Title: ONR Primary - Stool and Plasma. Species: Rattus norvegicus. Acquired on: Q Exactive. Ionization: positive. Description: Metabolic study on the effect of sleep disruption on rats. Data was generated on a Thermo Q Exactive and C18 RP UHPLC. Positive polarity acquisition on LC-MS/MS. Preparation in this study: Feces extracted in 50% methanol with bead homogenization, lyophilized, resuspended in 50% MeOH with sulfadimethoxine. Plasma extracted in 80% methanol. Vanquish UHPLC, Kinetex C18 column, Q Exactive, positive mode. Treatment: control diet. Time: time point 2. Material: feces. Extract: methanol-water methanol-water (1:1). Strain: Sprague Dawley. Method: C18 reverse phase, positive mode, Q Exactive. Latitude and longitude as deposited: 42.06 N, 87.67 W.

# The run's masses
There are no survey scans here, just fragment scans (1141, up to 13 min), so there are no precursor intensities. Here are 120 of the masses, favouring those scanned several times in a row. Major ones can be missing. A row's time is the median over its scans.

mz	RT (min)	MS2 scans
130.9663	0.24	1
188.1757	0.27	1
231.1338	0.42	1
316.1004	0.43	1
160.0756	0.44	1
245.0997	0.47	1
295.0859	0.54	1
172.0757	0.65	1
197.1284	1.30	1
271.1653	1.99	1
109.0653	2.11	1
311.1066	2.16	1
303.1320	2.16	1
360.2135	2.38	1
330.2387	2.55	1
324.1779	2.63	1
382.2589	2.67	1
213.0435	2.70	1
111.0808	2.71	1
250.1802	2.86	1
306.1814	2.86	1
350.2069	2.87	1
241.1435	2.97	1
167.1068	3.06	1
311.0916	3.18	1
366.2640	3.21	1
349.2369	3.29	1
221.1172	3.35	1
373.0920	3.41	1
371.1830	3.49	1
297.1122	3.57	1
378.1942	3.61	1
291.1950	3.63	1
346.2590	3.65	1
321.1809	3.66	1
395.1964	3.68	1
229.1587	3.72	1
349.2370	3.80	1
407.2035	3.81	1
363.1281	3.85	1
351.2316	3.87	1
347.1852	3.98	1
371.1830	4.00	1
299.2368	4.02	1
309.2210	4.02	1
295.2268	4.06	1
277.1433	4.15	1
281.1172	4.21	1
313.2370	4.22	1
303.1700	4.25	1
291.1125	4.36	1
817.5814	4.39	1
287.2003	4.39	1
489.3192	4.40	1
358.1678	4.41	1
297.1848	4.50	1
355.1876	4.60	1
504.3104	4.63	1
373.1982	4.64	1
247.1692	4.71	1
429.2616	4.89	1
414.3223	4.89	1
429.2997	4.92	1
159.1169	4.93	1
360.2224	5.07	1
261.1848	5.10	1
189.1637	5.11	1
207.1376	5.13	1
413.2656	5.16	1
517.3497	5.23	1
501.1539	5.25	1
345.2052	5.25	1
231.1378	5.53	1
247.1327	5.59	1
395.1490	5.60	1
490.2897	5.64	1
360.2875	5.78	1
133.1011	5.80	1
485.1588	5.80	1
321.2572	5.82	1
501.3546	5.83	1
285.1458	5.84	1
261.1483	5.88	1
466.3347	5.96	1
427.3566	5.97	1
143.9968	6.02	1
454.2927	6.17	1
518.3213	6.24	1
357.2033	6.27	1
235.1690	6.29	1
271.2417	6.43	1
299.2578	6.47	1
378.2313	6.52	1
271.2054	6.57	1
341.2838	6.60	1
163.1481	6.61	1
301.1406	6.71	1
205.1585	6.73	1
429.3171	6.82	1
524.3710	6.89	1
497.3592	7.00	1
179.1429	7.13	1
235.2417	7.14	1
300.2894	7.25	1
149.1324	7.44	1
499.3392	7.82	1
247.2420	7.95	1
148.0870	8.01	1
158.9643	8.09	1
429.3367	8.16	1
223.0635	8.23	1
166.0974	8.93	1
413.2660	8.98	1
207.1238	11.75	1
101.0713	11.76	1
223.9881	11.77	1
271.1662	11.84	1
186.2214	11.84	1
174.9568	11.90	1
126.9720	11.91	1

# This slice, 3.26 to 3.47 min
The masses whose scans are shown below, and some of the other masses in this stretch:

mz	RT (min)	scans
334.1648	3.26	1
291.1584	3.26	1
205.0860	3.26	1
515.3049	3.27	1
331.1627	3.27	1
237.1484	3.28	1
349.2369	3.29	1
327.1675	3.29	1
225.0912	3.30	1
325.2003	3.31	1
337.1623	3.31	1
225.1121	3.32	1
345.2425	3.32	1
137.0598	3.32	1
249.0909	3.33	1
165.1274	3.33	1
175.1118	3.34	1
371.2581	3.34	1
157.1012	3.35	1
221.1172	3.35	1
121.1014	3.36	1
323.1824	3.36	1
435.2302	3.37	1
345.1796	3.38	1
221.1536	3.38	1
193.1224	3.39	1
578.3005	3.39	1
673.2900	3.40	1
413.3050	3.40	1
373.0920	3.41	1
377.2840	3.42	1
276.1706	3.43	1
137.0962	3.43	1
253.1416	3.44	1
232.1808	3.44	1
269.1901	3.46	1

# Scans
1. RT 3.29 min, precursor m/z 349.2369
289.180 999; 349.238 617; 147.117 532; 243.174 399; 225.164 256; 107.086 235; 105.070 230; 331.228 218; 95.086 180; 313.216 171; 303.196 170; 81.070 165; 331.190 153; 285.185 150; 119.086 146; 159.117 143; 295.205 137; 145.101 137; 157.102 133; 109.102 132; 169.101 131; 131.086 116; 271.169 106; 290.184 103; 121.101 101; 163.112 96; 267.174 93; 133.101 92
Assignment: Ion formula C21H33O4+; adduct and structure open.
Peak assignments:
81.070 = C6H9+
95.086 = C7H11+
105.070 = C8H9+
107.086 = C8H11+
109.102 = C8H13+
119.086 = C9H11+
121.101 = C9H13+
131.086 = C10H11+
133.101 = C10H13+
145.101 = C11H13+
147.117 = C11H15+
157.102 = C12H13+
159.117 = C12H15+
163.112 = C11H15O+
169.101 = C13H13+
243.174 = C17H23O+
267.174 = C19H23O+
285.185 = C19H25O2+
289.180 = C18H25O3+ (C3H8O lost)
303.196 = C19H27O3+ (C2H6O lost)
313.216 = C21H29O2+ (2 H2O lost)
331.228 = C21H31O3+ (H2O lost)
349.238 = C21H33O4+ (precursor)

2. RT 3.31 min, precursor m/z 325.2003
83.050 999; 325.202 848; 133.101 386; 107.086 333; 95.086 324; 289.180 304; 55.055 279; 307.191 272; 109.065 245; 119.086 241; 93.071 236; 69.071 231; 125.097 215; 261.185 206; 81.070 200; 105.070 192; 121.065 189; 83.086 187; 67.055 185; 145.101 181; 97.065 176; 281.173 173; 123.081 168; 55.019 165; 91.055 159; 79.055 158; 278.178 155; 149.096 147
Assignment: Ion C18H29O5+, likely [M+H]+ of C18H28O5; structure open.
Peak assignments:
55.019 = C3H3O+
55.055 = C4H7+
67.055 = C5H7+
69.071 = C5H9+
79.055 = C6H7+
81.070 = C6H9+
83.050 = C5H7O+
83.086 = C6H11+
91.055 = C7H7+
93.071 = C7H9+
95.086 = C7H11+
97.065 = C6H9O+
105.070 = C8H9+
107.086 = C8H11+
109.065 = C7H9O+
119.086 = C9H11+
121.065 = C8H9O+
123.081 = C8H11O+
125.097 = C8H13O+
133.101 = C10H13+
145.101 = C11H13+
149.096 = C10H13O+
261.185 = C17H25O2+ (CH2O2 + H2O lost)
289.180 = C18H25O3+ (2 H2O lost)
307.191 = C18H27O4+ (H2O lost)
325.202 = C18H29O5+ (precursor)

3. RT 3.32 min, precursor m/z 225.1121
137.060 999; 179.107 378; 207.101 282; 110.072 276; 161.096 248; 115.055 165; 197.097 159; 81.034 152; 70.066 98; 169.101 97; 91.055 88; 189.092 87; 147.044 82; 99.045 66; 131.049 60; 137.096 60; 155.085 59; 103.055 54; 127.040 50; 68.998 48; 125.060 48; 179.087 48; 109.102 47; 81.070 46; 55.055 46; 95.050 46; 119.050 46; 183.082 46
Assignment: Ion C12H17O4+, likely [M+H]+ of C12H16O4; structure open.
Peak assignments:
55.055 = C4H7+
68.998 = C3HO2+
81.034 = C5H5O+
81.070 = C6H9+
91.055 = C7H7+
95.050 = C6H7O+
99.045 = C5H7O2+
103.055 = C8H7+
109.102 = C8H13+
115.055 = C9H7+
119.050 = C8H7O+
125.060 = C7H9O2+
127.040 = C6H7O3+ (C6H10O lost)
131.049 = C9H7O+
137.060 = C8H9O2+ (C4H8O2 lost)
137.096 = C9H13O+ (C3H4O3 lost)
147.044 = C9H7O2+
161.096 = C11H13O+ (CH2O2 + H2O lost)
179.107 = C11H15O2+ (CH2O2 lost)
189.092 = C12H13O2+ (2 H2O lost)

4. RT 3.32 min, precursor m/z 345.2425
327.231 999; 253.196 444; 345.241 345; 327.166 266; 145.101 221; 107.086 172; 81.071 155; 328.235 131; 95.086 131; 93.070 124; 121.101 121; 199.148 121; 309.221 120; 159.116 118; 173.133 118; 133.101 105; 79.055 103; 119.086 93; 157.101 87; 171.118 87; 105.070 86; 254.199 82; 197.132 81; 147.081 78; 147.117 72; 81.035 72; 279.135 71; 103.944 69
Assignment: Ion formula C22H33O3+; adduct and structure open.
Peak assignments:
79.055 = C6H7+
81.035 = C5H5O+
81.071 = C6H9+
93.070 = C7H9+
95.086 = C7H11+
105.070 = C8H9+
107.086 = C8H11+
119.086 = C9H11+
121.101 = C9H13+
133.101 = C10H13+
145.101 = C11H13+
147.081 = C10H11O+
147.117 = C11H15+
157.101 = C12H13+
159.116 = C12H15+
171.118 = C13H15+
173.133 = C13H17+
197.132 = C15H17+
199.148 = C15H19+
253.196 = C19H25+ (C3H8O3 lost)
327.231 = C22H31O2+ (H2O lost)
345.241 = C22H33O3+ (precursor)

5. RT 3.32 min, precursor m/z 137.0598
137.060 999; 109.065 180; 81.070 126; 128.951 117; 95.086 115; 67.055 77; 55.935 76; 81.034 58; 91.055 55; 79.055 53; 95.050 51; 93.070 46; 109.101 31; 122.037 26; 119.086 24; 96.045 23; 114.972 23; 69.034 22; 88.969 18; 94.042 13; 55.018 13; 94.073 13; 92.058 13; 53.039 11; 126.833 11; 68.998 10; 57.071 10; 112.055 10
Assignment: Ion formula C8H9O2+; adduct and structure open.
Peak assignments:
53.039 = C4H5+ (C4H4O2 lost)
55.018 = C3H3O+ (C5H6O lost)
67.055 = C5H7+ (C3H2O2 lost)
68.998 = C3HO2+ (C5H8 lost)
69.034 = C4H5O+ (C4H4O lost)
79.055 = C6H7+ (C2H2O2 lost)
81.034 = C5H5O+ (C3H4O lost)
81.070 = C6H9+ (C2O2 lost)
91.055 = C7H7+ (CH2O2 lost)
93.070 = C7H9+ (CO2 lost)
95.050 = C6H7O+ (C2H2O lost)
109.065 = C7H9O+ (CO lost)
122.037 = C7H6O2+•
137.060 = C8H9O2+ (precursor)

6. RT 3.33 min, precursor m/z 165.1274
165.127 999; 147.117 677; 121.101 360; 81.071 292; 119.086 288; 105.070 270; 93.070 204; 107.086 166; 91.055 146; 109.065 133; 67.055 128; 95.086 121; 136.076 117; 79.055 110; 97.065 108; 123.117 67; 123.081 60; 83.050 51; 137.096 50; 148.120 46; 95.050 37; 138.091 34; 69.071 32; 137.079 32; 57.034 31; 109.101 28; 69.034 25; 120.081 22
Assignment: Ion formula C11H17O+; adduct and structure open.
Peak assignments:
57.034 = C3H5O+
67.055 = C5H7+ (C6H10O lost)
69.071 = C5H9+ (C6H8O lost)
79.055 = C6H7+ (C5H10O lost)
81.071 = C6H9+ (C5H8O lost)
83.050 = C5H7O+ (C6H10 lost)
91.055 = C7H7+ (C4H10O lost)
93.070 = C7H9+ (C4H8O lost)
95.050 = C6H7O+ (C5H10 lost)
95.086 = C7H11+ (C4H6O lost)
97.065 = C6H9O+ (C5H8 lost)
105.070 = C8H9+ (C3H8O lost)
107.086 = C8H11+ (C3H6O lost)
109.065 = C7H9O+ (C4H8 lost)
109.101 = C8H13+ (C3H4O lost)
119.086 = C9H11+ (C2H6O lost)
121.101 = C9H13+ (C2H4O lost)
123.081 = C8H11O+ (C3H6 lost)
123.117 = C9H15+ (C2H2O lost)
137.096 = C9H13O+ (C2H4 lost)
147.117 = C11H15+ (H2O lost)
165.127 = C11H17O+ (precursor)

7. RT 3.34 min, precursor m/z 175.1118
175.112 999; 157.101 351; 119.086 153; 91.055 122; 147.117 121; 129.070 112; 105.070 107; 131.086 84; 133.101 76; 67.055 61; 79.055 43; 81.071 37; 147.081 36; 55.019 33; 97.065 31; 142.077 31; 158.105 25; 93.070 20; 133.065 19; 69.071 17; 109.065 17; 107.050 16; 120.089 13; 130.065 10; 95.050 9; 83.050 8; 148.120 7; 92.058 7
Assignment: Ion formula C12H15O+; adduct and structure open.
Peak assignments:
55.019 = C3H3O+
67.055 = C5H7+
69.071 = C5H9+
79.055 = C6H7+ (C6H8O lost)
81.071 = C6H9+ (C6H6O lost)
91.055 = C7H7+ (C5H8O lost)
93.070 = C7H9+ (C5H6O lost)
97.065 = C6H9O+ (C6H6 lost)
105.070 = C8H9+ (C4H6O lost)
107.050 = C7H7O+ (C5H8 lost)
109.065 = C7H9O+ (C5H6 lost)
119.086 = C9H11+ (C3H4O lost)
129.070 = C10H9+ (C2H6O lost)
131.086 = C10H11+ (C2H4O lost)
133.065 = C9H9O+ (C3H6 lost)
133.101 = C10H13+ (C2H2O lost)
147.081 = C10H11O+ (C2H4 lost)
147.117 = C11H15+ (CO lost)
157.101 = C12H13+ (H2O lost)
175.112 = C12H15O+ (precursor)

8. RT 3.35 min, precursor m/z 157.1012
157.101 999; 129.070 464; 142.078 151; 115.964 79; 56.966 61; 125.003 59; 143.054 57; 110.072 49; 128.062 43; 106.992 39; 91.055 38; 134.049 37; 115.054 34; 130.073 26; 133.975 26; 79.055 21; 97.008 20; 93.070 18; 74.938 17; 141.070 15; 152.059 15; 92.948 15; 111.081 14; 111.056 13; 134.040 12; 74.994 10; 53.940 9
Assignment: Ion formula C12H13+; adduct and structure open.
Peak assignments:
79.055 = C6H7+ (C6H6 lost)
91.055 = C7H7+ (C5H6 lost)
115.054 = C9H7+ (C3H6 lost)
129.070 = C10H9+ (C2H4 lost)
142.078 = C11H10+•
157.101 = C12H13+ (precursor)

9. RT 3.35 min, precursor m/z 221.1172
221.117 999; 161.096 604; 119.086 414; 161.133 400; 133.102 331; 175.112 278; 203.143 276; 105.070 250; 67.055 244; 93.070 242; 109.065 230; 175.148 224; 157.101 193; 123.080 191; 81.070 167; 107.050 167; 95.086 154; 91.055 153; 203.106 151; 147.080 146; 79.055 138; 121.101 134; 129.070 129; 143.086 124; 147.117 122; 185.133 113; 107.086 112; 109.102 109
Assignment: Ion formula C13H17O3+; adduct and structure open.
Peak assignments:
67.055 = C5H7+
79.055 = C6H7+
81.070 = C6H9+
91.055 = C7H7+
93.070 = C7H9+
95.086 = C7H11+
105.070 = C8H9+
107.050 = C7H7O+
107.086 = C8H11+
109.065 = C7H9O+
109.102 = C8H13+
119.086 = C9H11+
121.101 = C9H13+
123.080 = C8H11O+ (C5H6O2 lost)
129.070 = C10H9+ (C3H8O3 lost)
133.102 = C10H13+ (C3H4O3 lost)
143.086 = C11H11+ (C2H6O3 lost)
147.080 = C10H11O+ (C3H6O2 lost)
147.117 = C11H15+ (C2H2O3 lost)
157.101 = C12H13+ (CH2O2 + H2O lost)
161.096 = C11H13O+ (C2H4O2 lost)
175.112 = C12H15O+ (CH2O2 lost)
203.106 = C13H15O2+ (H2O lost)
221.117 = C13H17O3+ (precursor)

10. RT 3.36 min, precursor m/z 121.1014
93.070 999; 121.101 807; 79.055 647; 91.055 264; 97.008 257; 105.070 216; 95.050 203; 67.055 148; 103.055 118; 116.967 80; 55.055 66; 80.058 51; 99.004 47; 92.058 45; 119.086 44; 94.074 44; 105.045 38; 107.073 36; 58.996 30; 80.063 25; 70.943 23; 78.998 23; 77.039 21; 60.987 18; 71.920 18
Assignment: Ion formula C9H13+; adduct and structure open.
Peak assignments:
55.055 = C4H7+ (C5H6 lost)
67.055 = C5H7+ (C4H6 lost)
79.055 = C6H7+ (C3H6 lost)
91.055 = C7H7+ (C2H6 lost)
93.070 = C7H9+ (C2H4 lost)
105.070 = C8H9+ (CH4 lost)
121.101 = C9H13+ (precursor)

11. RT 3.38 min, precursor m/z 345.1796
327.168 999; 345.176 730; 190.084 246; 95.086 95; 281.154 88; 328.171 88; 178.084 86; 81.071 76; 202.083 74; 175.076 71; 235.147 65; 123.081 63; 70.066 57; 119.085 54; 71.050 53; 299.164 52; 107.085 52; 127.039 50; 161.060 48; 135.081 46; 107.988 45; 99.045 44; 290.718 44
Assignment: Fragments with one fitting formula: 127.039 C6H7O3+, 123.081 C8H11O+, 107.085 C8H11+, 95.086 C7H11+.

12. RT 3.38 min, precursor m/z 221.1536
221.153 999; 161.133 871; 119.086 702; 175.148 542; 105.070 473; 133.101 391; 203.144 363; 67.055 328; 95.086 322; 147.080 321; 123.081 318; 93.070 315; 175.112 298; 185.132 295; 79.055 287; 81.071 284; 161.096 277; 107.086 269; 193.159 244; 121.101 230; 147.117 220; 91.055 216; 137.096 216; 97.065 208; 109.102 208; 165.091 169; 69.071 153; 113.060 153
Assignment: Ion formula C14H21O2+; adduct and structure open.
Peak assignments:
67.055 = C5H7+
69.071 = C5H9+
79.055 = C6H7+
81.071 = C6H9+
91.055 = C7H7+
93.070 = C7H9+
95.086 = C7H11+
97.065 = C6H9O+
105.070 = C8H9+
107.086 = C8H11+
109.102 = C8H13+
113.060 = C6H9O2+
119.086 = C9H11+
121.101 = C9H13+
123.081 = C8H11O+ (C6H10O lost)
133.101 = C10H13+ (C4H8O2 lost)
137.096 = C9H13O+ (C5H8O lost)
147.080 = C10H11O+ (C4H10O lost)
147.117 = C11H15+ (C3H6O2 lost)
161.096 = C11H13O+ (C3H8O lost)
161.133 = C12H17+ (C2H4O2 lost)
165.091 = C10H13O2+ (C4H8 lost)
175.112 = C12H15O+ (C2H6O lost)
175.148 = C13H19+ (CH2O2 lost)
185.132 = C14H17+ (2 H2O lost)
193.159 = C13H21O+ (CO lost)
203.144 = C14H19O+ (H2O lost)
221.153 = C14H21O2+ (precursor)

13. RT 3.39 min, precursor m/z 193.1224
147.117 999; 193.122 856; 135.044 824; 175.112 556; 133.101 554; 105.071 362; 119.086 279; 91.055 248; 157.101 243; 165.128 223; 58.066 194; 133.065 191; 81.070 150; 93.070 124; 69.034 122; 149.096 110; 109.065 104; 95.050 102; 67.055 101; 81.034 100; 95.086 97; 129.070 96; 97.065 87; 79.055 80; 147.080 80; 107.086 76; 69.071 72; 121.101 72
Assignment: Ion formula C12H17O2+; adduct and structure open.
Peak assignments:
67.055 = C5H7+
69.034 = C4H5O+
69.071 = C5H9+
79.055 = C6H7+
81.034 = C5H5O+
81.070 = C6H9+
91.055 = C7H7+
93.070 = C7H9+
95.050 = C6H7O+ (C6H10O lost)
95.086 = C7H11+ (C5H6O2 lost)
97.065 = C6H9O+ (C6H8O lost)
105.071 = C8H9+ (C4H8O2 lost)
107.086 = C8H11+ (C4H6O2 lost)
109.065 = C7H9O+ (C5H8O lost)
119.086 = C9H11+ (C3H6O2 lost)
121.101 = C9H13+ (C3H4O2 lost)
129.070 = C10H9+
133.065 = C9H9O+ (C3H8O lost)
133.101 = C10H13+ (C2H4O2 lost)
135.044 = C8H7O2+ (C4H10 lost)
147.080 = C10H11O+ (C2H6O lost)
147.117 = C11H15+ (CH2O2 lost)
149.096 = C10H13O+ (C2H4O lost)
157.101 = C12H13+ (2 H2O lost)
165.128 = C11H17O+ (CO lost)
175.112 = C12H15O+ (H2O lost)
193.122 = C12H17O2+ (precursor)

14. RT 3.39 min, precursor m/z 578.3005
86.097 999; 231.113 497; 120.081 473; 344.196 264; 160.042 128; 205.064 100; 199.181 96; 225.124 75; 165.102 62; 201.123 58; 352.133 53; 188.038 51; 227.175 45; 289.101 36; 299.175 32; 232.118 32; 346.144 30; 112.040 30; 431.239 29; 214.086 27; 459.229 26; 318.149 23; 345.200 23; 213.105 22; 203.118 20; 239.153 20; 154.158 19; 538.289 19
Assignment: Tentative composition C28H44N5O6S+.
Peak assignments:
86.097 = C5H12N+
120.081 = C8H10N+
160.042 = C6H10NO2S+
165.102 = C9H13N2O+
188.038 = C7H10NO3S+
199.181 = C11H23N2O+
201.123 = C9H17N2O3+
205.064 = C7H13N2O3S+
225.124 = C11H17N2O3+
227.175 = C12H23N2O2+
231.113 = C13H15N2O2+
344.196 = C11H30N5O5S+
352.133 = C16H22N3O4S+

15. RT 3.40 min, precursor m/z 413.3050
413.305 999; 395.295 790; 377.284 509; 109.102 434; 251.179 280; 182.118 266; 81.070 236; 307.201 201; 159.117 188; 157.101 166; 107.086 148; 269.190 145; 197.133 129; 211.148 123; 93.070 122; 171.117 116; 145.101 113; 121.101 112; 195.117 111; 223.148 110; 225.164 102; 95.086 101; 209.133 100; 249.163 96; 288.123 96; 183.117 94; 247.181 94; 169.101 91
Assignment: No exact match. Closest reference: 5beta-Bufol, CC(CCCC(C)(O)CO)C1CCC2C3C(O)CC4CC(O)CCC4(C)C3CC(O)C12C ([M+H-2H2O]+ 417.3363), shifted by -4.0313 (-H4). 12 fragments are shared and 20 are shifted. That gives C27H41O3+. The formula is firmer than the structure.
Peak assignments:
95.086 = C7H11+
107.086 = C8H11+
109.102 = C8H13+
121.101 = C9H13+
145.101 = C11H13+
157.101 = C12H13+
159.117 = C12H15+
169.101 = C13H13+
171.117 = C13H15+
183.117 = C14H15+
195.117 = C15H15+
197.133 = C15H17+
209.133 = C16H17+
211.148 = C16H19+
223.148 = C17H19+
225.164 = C17H21+
251.179 = C19H23+
269.190 = C19H25O+
377.284 = C27H37O+ (2 H2O lost)
395.295 = C27H39O2+ (H2O lost)
413.305 = C27H41O3+ (precursor)

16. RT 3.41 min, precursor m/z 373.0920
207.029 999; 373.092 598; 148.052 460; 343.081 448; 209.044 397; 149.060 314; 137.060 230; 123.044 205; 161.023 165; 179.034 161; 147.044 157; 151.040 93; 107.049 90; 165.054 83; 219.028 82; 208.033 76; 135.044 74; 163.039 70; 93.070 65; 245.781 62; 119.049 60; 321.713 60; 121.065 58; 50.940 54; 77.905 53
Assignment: Ion C19H17O8+, likely [M+H]+ of C19H16O8; structure open.
Peak assignments:
93.070 = C7H9+
107.049 = C7H7O+
119.049 = C8H7O+
121.065 = C8H9O+
123.044 = C7H7O2+
135.044 = C8H7O2+
137.060 = C8H9O2+
147.044 = C9H7O2+
148.052 = C9H8O2+•
149.060 = C9H9O2+
151.040 = C8H7O3+
161.023 = C9H5O3+
163.039 = C9H7O3+
165.054 = C9H9O3+
179.034 = C9H7O4+
207.029 = C10H7O5+
209.044 = C10H9O5+
219.028 = C11H7O5+
343.081 = C18H15O7+ (CH2O lost)
373.092 = C19H17O8+ (precursor)
Possible structures for C19H16O8 [M+H]+ (probability):
14% COc1c2c(cc3ccc(=O)oc13)OC(c1ccc(O)c(O)c1)C(CO)O2
5% COc1cc2ccc(=O)oc2c2c1OC(c1ccc(O)c(O)c1)C(CO)O2 (in silico)
3% COc1cc2ccc(=O)oc2c2c1OC(CO)C(c1ccc(O)c(O)c1)O2 (in silico)
78% something else

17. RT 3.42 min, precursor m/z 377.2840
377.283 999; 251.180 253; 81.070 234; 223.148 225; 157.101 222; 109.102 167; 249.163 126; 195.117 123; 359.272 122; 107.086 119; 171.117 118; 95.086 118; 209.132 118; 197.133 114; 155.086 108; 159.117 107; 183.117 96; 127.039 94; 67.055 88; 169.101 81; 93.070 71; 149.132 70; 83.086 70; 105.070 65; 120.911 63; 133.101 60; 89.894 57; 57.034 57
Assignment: Ion formula C27H37O+; adduct and structure open.
Peak assignments:
57.034 = C3H5O+
67.055 = C5H7+
81.070 = C6H9+
83.086 = C6H11+
93.070 = C7H9+
95.086 = C7H11+
105.070 = C8H9+
107.086 = C8H11+
109.102 = C8H13+
133.101 = C10H13+
149.132 = C11H17+
155.086 = C12H11+
157.101 = C12H13+
159.117 = C12H15+
169.101 = C13H13+
171.117 = C13H15+
183.117 = C14H15+
195.117 = C15H15+
197.133 = C15H17+
209.132 = C16H17+
223.148 = C17H19+
249.163 = C19H21+
251.180 = C19H23+
377.283 = C27H37O+ (precursor)

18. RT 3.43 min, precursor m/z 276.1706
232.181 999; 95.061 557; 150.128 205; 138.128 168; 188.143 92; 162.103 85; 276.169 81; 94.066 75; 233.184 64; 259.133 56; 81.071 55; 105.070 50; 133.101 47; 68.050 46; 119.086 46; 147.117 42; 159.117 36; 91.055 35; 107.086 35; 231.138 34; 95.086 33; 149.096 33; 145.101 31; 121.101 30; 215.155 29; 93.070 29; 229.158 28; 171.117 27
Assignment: Ion formula C15H22N3O2+; adduct and structure open.
Peak assignments:
68.050 = C4H6N+
81.071 = C6H9+
94.066 = C6H8N+
95.061 = C5H7N2+
105.070 = C8H9+
119.086 = C9H11+
133.101 = C10H13+
138.128 = C9H16N+
147.117 = C11H15+
150.128 = C10H16N+
162.103 = C9H12N3+
188.143 = C13H18N+ (C2H4N2O2 lost)
232.181 = C14H22N3+ (CO2 lost)
276.169 = C15H22N3O2+ (precursor)
Possible structures for C15H21N3O2 [M+H]+ (probability):
12% CCCCCc1cccn1C(Cc1cnc[nH]1)C(=O)O (in silico)
88% something else

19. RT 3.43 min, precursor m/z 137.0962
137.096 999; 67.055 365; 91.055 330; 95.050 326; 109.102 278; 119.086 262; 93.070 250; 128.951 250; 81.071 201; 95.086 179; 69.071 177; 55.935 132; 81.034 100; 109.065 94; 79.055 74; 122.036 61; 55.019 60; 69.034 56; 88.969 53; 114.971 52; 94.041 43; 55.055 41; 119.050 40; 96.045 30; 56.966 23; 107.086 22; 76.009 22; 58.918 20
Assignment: Ion formula C9H13O+; adduct and structure open. May be an in-source fragment.
Peak assignments:
55.019 = C3H3O+ (C6H10 lost)
55.055 = C4H7+ (C5H6O lost)
67.055 = C5H7+ (C4H6O lost)
69.034 = C4H5O+ (C5H8 lost)
69.071 = C5H9+ (C4H4O lost)
79.055 = C6H7+ (C3H6O lost)
81.034 = C5H5O+ (C4H8 lost)
81.071 = C6H9+ (C3H4O lost)
91.055 = C7H7+ (C2H6O lost)
93.070 = C7H9+ (C2H4O lost)
94.041 = C6H6O+•
95.050 = C6H7O+ (C3H6 lost)
95.086 = C7H11+ (C2H2O lost)
107.086 = C8H11+ (CH2O lost)
109.065 = C7H9O+ (C2H4 lost)
109.102 = C8H13+ (CO lost)
119.086 = C9H11+ (H2O lost)
137.096 = C9H13O+ (precursor)

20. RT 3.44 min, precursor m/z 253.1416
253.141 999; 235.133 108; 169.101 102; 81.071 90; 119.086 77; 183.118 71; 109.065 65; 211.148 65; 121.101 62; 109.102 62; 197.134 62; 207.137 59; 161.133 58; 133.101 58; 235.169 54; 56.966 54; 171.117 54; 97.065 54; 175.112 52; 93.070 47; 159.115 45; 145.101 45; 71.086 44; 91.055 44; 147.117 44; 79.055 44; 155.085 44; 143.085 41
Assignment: Tentative composition C12H22NaO4+. This spectrum alone may not be enough to confirm it.
Peak assignments:
71.086 = C5H11+
79.055 = C6H7+
81.071 = C6H9+
91.055 = C7H7+
93.070 = C7H9+
97.065 = C6H9O+
109.065 = C7H9O+
109.102 = C8H13+
119.086 = C9H11+
121.101 = C9H13+
133.101 = C10H13+
143.085 = C11H11+
145.101 = C11H13+
147.117 = C11H15+
161.133 = C12H17+
175.112 = C12H15O+
207.137 = C11H20NaO2+ (CH2O2 lost)
253.141 = C12H22NaO4+ (precursor)

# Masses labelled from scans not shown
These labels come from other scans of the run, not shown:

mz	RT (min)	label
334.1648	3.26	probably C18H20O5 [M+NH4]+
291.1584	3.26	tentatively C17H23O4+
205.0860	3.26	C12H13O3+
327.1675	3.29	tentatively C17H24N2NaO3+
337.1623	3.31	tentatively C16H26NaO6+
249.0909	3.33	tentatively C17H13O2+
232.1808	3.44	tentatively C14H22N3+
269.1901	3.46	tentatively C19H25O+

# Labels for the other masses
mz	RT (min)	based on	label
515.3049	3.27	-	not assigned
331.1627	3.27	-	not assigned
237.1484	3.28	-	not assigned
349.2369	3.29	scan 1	C21H33O4+
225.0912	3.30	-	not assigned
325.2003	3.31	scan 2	probably C18H28O5 [M+H]+
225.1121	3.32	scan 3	probably C12H16O4 [M+H]+
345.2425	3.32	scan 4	C22H33O3+
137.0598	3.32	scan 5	C8H9O2+
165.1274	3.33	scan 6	C11H17O+
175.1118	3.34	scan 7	C12H15O+
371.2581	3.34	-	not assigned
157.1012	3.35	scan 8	C12H13+
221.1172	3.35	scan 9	C13H17O3+
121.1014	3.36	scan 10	C9H13+
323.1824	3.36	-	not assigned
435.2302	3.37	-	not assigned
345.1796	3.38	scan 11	not assigned
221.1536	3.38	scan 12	C14H21O2+
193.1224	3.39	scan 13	C12H17O2+
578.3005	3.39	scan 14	tentatively C28H44N5O6S+
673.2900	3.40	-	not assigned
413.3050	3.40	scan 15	C27H41O3+
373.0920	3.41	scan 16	probably C19H16O8 [M+H]+
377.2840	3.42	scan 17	C27H37O+
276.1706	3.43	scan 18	C15H22N3O2+
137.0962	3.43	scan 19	C9H13O+
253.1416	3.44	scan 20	tentatively C12H22NaO4+